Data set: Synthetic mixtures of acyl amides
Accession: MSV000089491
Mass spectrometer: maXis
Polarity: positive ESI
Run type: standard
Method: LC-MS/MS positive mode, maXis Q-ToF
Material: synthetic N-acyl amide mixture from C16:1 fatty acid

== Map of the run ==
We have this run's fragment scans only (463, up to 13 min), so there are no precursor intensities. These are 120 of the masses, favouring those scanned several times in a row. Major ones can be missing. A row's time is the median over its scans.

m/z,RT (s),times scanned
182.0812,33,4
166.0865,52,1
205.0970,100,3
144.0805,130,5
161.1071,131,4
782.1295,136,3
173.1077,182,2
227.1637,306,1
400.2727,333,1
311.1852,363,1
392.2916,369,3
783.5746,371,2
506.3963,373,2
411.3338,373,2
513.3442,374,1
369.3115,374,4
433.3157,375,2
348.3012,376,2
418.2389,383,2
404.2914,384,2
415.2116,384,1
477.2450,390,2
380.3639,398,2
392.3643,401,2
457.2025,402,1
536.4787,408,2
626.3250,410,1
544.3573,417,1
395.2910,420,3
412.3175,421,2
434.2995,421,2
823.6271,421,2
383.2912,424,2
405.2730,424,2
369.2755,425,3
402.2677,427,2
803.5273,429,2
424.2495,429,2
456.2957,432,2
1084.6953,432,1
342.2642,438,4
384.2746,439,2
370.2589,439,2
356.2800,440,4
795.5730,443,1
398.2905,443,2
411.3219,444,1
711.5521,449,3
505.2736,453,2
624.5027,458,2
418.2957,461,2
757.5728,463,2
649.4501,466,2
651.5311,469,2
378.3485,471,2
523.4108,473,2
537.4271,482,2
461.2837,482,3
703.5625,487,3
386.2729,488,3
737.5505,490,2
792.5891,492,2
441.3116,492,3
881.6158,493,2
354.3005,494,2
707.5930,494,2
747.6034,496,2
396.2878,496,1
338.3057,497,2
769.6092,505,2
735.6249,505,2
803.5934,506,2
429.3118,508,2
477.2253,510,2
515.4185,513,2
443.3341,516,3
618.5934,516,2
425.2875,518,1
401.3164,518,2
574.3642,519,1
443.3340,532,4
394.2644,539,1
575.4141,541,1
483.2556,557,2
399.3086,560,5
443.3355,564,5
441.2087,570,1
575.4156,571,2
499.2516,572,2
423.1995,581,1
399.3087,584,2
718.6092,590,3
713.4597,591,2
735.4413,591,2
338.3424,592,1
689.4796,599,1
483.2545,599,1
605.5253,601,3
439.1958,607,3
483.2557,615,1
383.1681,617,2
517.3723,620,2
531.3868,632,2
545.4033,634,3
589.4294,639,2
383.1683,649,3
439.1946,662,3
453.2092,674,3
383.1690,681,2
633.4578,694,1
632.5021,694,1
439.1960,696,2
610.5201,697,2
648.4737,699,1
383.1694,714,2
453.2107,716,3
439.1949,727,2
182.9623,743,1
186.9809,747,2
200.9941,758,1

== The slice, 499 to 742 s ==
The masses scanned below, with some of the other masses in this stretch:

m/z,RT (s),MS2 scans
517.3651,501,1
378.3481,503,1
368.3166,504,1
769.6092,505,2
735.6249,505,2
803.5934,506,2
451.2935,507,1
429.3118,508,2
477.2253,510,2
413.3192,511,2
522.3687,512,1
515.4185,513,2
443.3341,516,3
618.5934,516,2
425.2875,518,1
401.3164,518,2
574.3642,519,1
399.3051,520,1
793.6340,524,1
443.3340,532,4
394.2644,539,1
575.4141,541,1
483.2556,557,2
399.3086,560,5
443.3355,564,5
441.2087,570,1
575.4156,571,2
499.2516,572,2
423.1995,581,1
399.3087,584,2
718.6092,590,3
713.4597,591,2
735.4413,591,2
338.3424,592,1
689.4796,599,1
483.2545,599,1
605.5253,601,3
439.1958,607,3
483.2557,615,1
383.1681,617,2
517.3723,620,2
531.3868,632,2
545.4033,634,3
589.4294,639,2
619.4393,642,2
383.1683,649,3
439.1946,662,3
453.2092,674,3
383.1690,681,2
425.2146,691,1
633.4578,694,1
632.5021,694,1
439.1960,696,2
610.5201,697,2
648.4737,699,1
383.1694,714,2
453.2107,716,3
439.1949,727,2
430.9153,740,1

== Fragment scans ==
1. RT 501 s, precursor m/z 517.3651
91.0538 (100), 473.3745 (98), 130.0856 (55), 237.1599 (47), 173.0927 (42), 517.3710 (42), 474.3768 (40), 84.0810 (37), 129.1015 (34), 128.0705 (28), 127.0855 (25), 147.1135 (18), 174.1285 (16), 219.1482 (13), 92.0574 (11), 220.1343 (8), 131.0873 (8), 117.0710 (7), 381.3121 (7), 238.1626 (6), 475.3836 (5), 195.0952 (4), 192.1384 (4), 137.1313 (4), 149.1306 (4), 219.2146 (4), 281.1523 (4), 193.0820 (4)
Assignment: Losses from the precursor: CO2 to 473.3745. Low-mass fragments fit 128.0705 C6H10NO2+, 91.0538 C7H7+, 84.0810 C5H10N+. Possible markers: 91.0538 (benzyl or tropylium), 84.0810 (lysine or pipecolate immonium).

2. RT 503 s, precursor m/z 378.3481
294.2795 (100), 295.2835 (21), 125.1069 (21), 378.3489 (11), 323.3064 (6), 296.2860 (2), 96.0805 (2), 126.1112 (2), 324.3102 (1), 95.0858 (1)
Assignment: Ranked ion formulas (unconfirmed): C23H44N3O+ 0.70. If right, neutral C23H43N3O, [M+H]+. Under C23H44N3O+: fragments: 294.2795 C19H36NO+, 125.1069 C7H13N2+.

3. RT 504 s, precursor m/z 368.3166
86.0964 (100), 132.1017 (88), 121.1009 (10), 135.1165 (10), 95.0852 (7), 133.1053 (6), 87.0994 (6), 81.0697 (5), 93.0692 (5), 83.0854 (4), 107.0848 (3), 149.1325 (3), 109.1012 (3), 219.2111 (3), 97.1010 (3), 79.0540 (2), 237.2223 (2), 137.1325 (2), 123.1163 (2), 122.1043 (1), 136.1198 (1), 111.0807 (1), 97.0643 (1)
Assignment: The ion is C22H42NO3+. Estimated probability 1.00.
Peak formulas, by exact mass: m/z 135.1165 C10H15+; m/z 132.1017 C6H14NO2+; m/z 121.1009 C9H13+; m/z 95.0852 C7H11+; m/z 93.0692 C7H9+; m/z 86.0964 C5H12N+; m/z 81.0697 C6H9+

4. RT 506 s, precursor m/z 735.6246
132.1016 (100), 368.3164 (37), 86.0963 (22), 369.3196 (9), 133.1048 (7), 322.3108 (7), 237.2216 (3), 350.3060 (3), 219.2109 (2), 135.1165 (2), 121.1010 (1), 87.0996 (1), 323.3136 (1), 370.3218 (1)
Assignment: The ion is C44H83N2O6+. Estimated probability 0.90.
Peak formulas, by exact mass: m/z 368.3164 C22H42NO3+; m/z 322.3108 C21H40NO+; m/z 132.1016 C6H14NO2+; m/z 86.0963 C5H12N+

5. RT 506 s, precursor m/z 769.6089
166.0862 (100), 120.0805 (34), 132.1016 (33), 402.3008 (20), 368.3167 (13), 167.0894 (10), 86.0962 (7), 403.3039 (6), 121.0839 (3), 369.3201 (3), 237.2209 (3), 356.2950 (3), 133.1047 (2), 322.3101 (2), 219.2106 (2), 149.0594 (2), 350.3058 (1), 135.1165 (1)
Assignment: Low-mass fragments fit 166.0862 C9H12NO2+, 132.1016 C6H14NO2+, 120.0805 C8H10N+, 86.0962 C5H12N+. Possible markers: 120.0805 (phenylalanine immonium).

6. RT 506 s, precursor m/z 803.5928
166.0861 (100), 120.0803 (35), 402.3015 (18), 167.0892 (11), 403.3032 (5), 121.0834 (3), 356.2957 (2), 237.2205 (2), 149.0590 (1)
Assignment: The ion is C50H79N2O6+. Estimated probability 0.95.
Peak formulas, by exact mass: m/z 402.3015 C28H38N2+•; m/z 166.0861 C9H12NO2+; m/z 120.0803 C8H10N+

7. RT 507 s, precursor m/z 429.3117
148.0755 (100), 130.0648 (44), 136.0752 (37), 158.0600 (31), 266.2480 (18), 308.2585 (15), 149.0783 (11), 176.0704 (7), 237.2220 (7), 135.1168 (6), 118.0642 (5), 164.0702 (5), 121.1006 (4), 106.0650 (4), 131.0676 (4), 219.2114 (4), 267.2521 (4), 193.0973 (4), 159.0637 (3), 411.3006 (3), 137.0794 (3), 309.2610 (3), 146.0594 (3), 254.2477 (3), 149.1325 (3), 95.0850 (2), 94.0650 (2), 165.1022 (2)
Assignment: Best ion formula, uncertain: C26H41N2O3+. Estimated probability 0.87.
Peak formulas, by exact mass: m/z 308.2585 C19H34NO2+; m/z 266.2480 C17H32NO+; m/z 176.0704 C10H10NO2+; m/z 164.0702 C9H10NO2+; m/z 158.0600 C10H8NO+; m/z 148.0755 C9H10NO+; m/z 136.0752 C8H10NO+; m/z 135.1168 C10H15+; m/z 130.0648 C9H8N+; m/z 121.1006 C9H13+; m/z 118.0642 C8H8N+; m/z 106.0650 C7H8N+

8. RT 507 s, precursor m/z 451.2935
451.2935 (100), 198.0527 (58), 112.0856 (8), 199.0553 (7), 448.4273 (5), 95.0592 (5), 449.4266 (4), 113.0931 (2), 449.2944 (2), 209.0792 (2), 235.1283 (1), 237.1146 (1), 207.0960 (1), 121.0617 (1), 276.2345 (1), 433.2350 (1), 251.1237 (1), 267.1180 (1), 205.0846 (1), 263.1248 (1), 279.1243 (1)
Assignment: Best ion formula, uncertain: C26H40N2NaO3+. Another ion of the same compound would help confirm this. Estimated probability 0.86.
Peak formulas, by exact mass: m/z 451.2935 precursor; m/z 198.0527 C10H9NNaO2+; m/z 95.0592 C5H7N2+

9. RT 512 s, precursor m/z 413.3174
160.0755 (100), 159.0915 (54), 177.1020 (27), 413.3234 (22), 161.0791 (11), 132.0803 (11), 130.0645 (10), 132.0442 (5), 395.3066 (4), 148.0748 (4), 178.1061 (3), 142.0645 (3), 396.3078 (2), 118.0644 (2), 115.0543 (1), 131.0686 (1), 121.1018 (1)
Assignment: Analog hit: FA 20:1 amide of serotonin | [M+H]+ | delta -56.0626 | -C4H8. Ion C26H41N2O2+, neutral C26H40N2O2. Suggests C4H8 fewer (shorter chain). Treat the relationship as a lead only.
Peak formulas, by exact mass: m/z 177.1020 C10H13N2O+; m/z 160.0755 C10H10NO+; m/z 159.0915 C10H11N2+; m/z 132.0803 C9H10N+; m/z 132.0442 C8H6NO+; m/z 130.0645 C9H8N+

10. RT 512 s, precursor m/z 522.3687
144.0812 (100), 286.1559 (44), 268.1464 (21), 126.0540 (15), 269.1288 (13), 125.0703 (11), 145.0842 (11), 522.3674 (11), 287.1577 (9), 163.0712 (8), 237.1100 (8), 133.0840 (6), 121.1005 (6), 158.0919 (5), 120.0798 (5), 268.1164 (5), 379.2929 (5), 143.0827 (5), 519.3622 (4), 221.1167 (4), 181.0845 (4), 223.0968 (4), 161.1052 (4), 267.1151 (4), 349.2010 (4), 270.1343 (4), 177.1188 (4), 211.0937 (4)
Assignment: Low-mass fragments fit 125.0703 C6H9N2O+, 121.1005 C9H13+.

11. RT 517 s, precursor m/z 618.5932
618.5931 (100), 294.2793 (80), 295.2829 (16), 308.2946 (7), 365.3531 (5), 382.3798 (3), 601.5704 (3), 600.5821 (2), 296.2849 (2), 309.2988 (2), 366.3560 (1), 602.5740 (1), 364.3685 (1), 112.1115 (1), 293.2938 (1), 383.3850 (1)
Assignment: C39H76N3O2+; most likely C39H75N3O2 as [M+H]+. No structure assigned. Estimated probability 0.97. Class: Fatty Acyls.
Structure candidates for C39H75N3O2 [M+H]+, most likely first: CCCCCCC=CCCCCCCCC(=O)NCCCCNCCCNC(=O)CCCCCCCC=CCCCCCC (in silico) 0.18; none of these 0.82
Peak formulas, by exact mass: m/z 618.5931 precursor; m/z 365.3531 C23H45N2O+; m/z 308.2946 C20H38NO+; m/z 294.2793 C19H36NO+

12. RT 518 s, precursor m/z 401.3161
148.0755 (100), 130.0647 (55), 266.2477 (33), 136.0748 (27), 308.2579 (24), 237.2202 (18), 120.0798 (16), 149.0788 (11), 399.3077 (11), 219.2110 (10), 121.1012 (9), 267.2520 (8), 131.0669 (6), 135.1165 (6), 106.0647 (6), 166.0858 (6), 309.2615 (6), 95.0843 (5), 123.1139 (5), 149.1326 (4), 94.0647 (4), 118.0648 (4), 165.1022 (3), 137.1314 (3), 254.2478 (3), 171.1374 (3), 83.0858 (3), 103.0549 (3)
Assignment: Best ion formula, uncertain: C25H41N2O2+. Estimated probability 0.68.
Structure candidates for C25H40N2O2 [M+H]+, most likely first: CCCCCCC=CCCCCCCCC(=O)NCCC(=O)c1ccccc1N (in silico) 0.22; none of these 0.78
Peak formulas, by exact mass: m/z 308.2579 C19H34NO2+ (loss of C6H7N); m/z 266.2477 C17H32NO+; m/z 237.2202 C16H29O+; m/z 219.2110 C16H27+; m/z 166.0858 C9H12NO2+; m/z 148.0755 C9H10NO+; m/z 136.0748 C8H10NO+; m/z 135.1165 C10H15+; m/z 130.0647 C9H8N+; m/z 121.1012 C9H13+; m/z 120.0798 C8H10N+; m/z 106.0647 C7H8N+; m/z 95.0843 C7H11+

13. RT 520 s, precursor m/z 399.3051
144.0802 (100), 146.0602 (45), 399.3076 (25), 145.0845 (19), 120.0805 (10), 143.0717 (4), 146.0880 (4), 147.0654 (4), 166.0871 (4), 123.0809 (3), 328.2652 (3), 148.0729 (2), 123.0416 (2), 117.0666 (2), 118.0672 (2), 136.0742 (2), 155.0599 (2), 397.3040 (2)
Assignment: Low-mass fragments fit 144.0802 C10H10N+, 120.0805 C8H10N+.

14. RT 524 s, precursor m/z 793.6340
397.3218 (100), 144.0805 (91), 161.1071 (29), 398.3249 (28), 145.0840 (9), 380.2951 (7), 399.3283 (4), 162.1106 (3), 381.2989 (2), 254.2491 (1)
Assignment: The ion at 397.3218 would be the monomer if this is a proton-bound dimer. Low-mass fragments fit 161.1071 C10H13N2+, 144.0805 C10H10N+.

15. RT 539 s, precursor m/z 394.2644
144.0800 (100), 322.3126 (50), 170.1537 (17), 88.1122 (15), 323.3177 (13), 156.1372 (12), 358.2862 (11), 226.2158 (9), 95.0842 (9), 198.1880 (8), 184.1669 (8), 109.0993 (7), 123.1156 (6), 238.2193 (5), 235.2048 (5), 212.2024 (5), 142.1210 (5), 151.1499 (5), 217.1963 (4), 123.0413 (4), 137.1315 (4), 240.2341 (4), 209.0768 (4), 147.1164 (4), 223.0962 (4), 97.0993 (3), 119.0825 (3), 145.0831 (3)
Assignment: Losses from the precursor: HCl to 358.2862. Low-mass fragments fit 170.1537 C10H20NO+, 144.0800 C10H10N+, 88.1122 C5H14N+.

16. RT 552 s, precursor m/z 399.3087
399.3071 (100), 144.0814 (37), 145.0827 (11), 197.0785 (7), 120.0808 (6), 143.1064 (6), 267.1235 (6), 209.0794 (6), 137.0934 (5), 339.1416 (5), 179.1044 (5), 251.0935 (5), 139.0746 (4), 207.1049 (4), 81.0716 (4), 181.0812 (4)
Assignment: Low-mass fragments fit 143.1064 C8H15O2+, 120.0808 C8H10N+. Possible markers: 120.0808 (phenylalanine immonium).

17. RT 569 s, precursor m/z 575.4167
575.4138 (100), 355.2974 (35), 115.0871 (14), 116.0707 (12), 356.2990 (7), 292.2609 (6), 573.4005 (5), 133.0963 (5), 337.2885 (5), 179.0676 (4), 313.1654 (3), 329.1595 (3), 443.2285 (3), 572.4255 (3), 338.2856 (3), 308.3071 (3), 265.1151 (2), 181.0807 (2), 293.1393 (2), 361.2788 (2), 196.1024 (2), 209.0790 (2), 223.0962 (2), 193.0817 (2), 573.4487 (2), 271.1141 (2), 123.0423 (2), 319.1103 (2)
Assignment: Low-mass fragments fit 133.0963 C5H13N2O2+, 116.0707 C5H10NO2+.

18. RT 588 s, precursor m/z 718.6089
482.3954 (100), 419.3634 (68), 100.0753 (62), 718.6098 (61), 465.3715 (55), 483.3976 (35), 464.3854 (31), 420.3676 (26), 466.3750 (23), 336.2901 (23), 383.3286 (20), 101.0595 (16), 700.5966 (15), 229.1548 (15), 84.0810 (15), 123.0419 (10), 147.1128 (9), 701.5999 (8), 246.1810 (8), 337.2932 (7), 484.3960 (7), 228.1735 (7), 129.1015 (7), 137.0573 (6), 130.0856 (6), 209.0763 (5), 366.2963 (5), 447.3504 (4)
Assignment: Losses from the precursor: H2O to 700.5966. Low-mass fragments fit 147.1128 C6H15N2O2+, 130.0856 C6H12NO2+, 101.0595 C5H9O2+, 100.0753 C5H10NO+, 84.0810 C5H10N+.

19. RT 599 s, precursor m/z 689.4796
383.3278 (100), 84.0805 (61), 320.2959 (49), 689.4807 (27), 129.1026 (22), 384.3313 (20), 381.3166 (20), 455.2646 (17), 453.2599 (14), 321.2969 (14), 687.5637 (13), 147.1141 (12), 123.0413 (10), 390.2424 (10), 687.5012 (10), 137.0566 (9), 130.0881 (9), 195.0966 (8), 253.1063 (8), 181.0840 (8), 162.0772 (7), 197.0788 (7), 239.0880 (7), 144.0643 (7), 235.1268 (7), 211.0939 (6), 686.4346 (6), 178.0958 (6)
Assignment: Low-mass fragments fit 162.0772 C7H8N5+, 84.0805 C5H10N+. Possible markers: 84.0805 (lysine or pipecolate immonium).

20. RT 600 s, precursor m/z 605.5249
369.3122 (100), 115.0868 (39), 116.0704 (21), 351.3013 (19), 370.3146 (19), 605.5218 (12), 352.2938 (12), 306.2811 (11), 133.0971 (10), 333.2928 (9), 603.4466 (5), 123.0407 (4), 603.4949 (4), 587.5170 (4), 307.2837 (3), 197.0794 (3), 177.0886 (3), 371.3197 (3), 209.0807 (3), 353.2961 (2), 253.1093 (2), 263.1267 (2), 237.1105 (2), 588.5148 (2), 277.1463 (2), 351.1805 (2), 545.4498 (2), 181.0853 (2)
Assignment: Low-mass fragments fit 133.0971 C5H13N2O2+, 116.0704 C5H10NO2+, 115.0868 C5H11N2O+.

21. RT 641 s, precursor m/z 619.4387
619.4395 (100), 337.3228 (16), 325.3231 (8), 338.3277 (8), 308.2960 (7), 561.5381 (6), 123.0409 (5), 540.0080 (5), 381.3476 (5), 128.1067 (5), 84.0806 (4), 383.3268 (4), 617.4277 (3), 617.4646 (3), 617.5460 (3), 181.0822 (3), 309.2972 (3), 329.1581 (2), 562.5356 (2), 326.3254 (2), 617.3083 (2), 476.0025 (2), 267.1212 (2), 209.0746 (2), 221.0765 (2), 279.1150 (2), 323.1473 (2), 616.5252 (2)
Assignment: Low-mass fragments fit 128.1067 C7H14NO+, 84.0806 C5H10N+. Possible markers: 84.0806 (lysine or pipecolate immonium).

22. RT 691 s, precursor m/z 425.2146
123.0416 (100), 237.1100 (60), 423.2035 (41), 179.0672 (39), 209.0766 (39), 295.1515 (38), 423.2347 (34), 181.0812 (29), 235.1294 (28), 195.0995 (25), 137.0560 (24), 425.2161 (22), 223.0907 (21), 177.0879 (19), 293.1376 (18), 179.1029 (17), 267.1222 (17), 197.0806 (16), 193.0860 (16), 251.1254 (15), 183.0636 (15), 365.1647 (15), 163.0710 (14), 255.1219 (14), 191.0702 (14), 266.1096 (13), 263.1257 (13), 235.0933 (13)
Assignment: C20H34NaO8+; most likely C20H34O8 as [M+Na]+. No structure assigned. Estimated probability 0.85.
Peak formulas, by exact mass: m/z 425.2161 precursor; m/z 295.1515 C14H24NaO5+; m/z 267.1222 C14H19O5+; m/z 263.1257 C13H20NaO4+; m/z 255.1219 C13H19O5+; m/z 251.1254 C12H20NaO4+; m/z 237.1100 C11H18NaO4+; m/z 235.1294 C12H20NaO3+; m/z 235.0933 C11H16NaO4+; m/z 197.0806 C10H13O4+; m/z 195.0995 C9H16NaO3+; m/z 193.0860 C11H13O3+; m/z 191.0702 C11H11O3+; m/z 179.1029 C9H16NaO2+; m/z 179.0672 C8H12NaO3+; m/z 177.0879 C9H14NaO2+; m/z 123.0416 C5H8NaO2+

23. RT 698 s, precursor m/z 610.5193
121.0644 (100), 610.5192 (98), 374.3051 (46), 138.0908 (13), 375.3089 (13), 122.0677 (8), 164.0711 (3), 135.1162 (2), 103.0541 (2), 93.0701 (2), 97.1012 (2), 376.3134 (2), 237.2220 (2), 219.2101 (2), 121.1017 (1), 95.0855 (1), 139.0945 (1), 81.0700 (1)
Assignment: Low-mass fragments fit 138.0908 C8H12NO+, 121.0644 C8H9O+.

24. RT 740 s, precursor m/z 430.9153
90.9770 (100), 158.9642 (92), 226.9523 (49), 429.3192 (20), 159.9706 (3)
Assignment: Likely salt cluster ion. Estimated probability 0.84.

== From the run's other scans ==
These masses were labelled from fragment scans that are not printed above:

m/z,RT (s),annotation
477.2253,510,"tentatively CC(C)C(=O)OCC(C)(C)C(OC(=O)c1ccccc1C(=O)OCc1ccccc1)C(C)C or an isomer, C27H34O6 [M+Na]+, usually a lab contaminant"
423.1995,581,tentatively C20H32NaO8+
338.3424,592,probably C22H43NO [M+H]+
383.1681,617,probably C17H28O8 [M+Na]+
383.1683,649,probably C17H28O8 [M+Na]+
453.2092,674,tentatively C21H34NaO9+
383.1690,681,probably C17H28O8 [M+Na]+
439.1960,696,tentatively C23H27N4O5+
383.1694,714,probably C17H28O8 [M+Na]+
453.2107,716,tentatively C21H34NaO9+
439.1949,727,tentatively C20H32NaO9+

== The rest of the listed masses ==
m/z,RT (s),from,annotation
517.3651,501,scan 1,unassigned
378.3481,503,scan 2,unassigned
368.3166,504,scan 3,C22H42NO3+
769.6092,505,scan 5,unassigned
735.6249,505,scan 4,C44H83N2O6+
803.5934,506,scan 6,C50H79N2O6+
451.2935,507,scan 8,tentatively C26H40N2NaO3+
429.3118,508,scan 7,tentatively C26H41N2O3+
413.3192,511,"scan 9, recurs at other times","probably C26H40N2O2 [M+H]+ (perhaps background, or a peak's tail)"
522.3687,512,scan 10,unassigned
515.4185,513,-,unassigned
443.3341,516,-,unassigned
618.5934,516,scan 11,probably C39H75N3O2 [M+H]+
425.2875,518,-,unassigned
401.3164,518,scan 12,tentatively C25H41N2O2+
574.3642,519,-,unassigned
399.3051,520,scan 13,unassigned
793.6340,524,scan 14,unassigned
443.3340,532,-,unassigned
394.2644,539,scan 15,unassigned
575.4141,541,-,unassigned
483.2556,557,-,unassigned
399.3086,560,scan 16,unassigned
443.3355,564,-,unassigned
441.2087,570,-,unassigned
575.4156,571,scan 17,unassigned
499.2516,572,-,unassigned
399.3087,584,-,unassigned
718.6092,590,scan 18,unassigned
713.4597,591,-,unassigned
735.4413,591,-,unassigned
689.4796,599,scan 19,unassigned
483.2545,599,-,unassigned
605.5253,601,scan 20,unassigned
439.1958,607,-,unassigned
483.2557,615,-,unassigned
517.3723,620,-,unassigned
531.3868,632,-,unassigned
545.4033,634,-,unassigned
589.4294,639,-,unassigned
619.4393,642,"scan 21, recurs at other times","unassigned (perhaps background, or a peak's tail)"
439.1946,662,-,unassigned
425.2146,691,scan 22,probably C20H34O8 [M+Na]+
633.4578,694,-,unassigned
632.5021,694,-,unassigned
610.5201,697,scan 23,unassigned
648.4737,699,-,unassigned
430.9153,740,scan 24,probably a salt cluster ion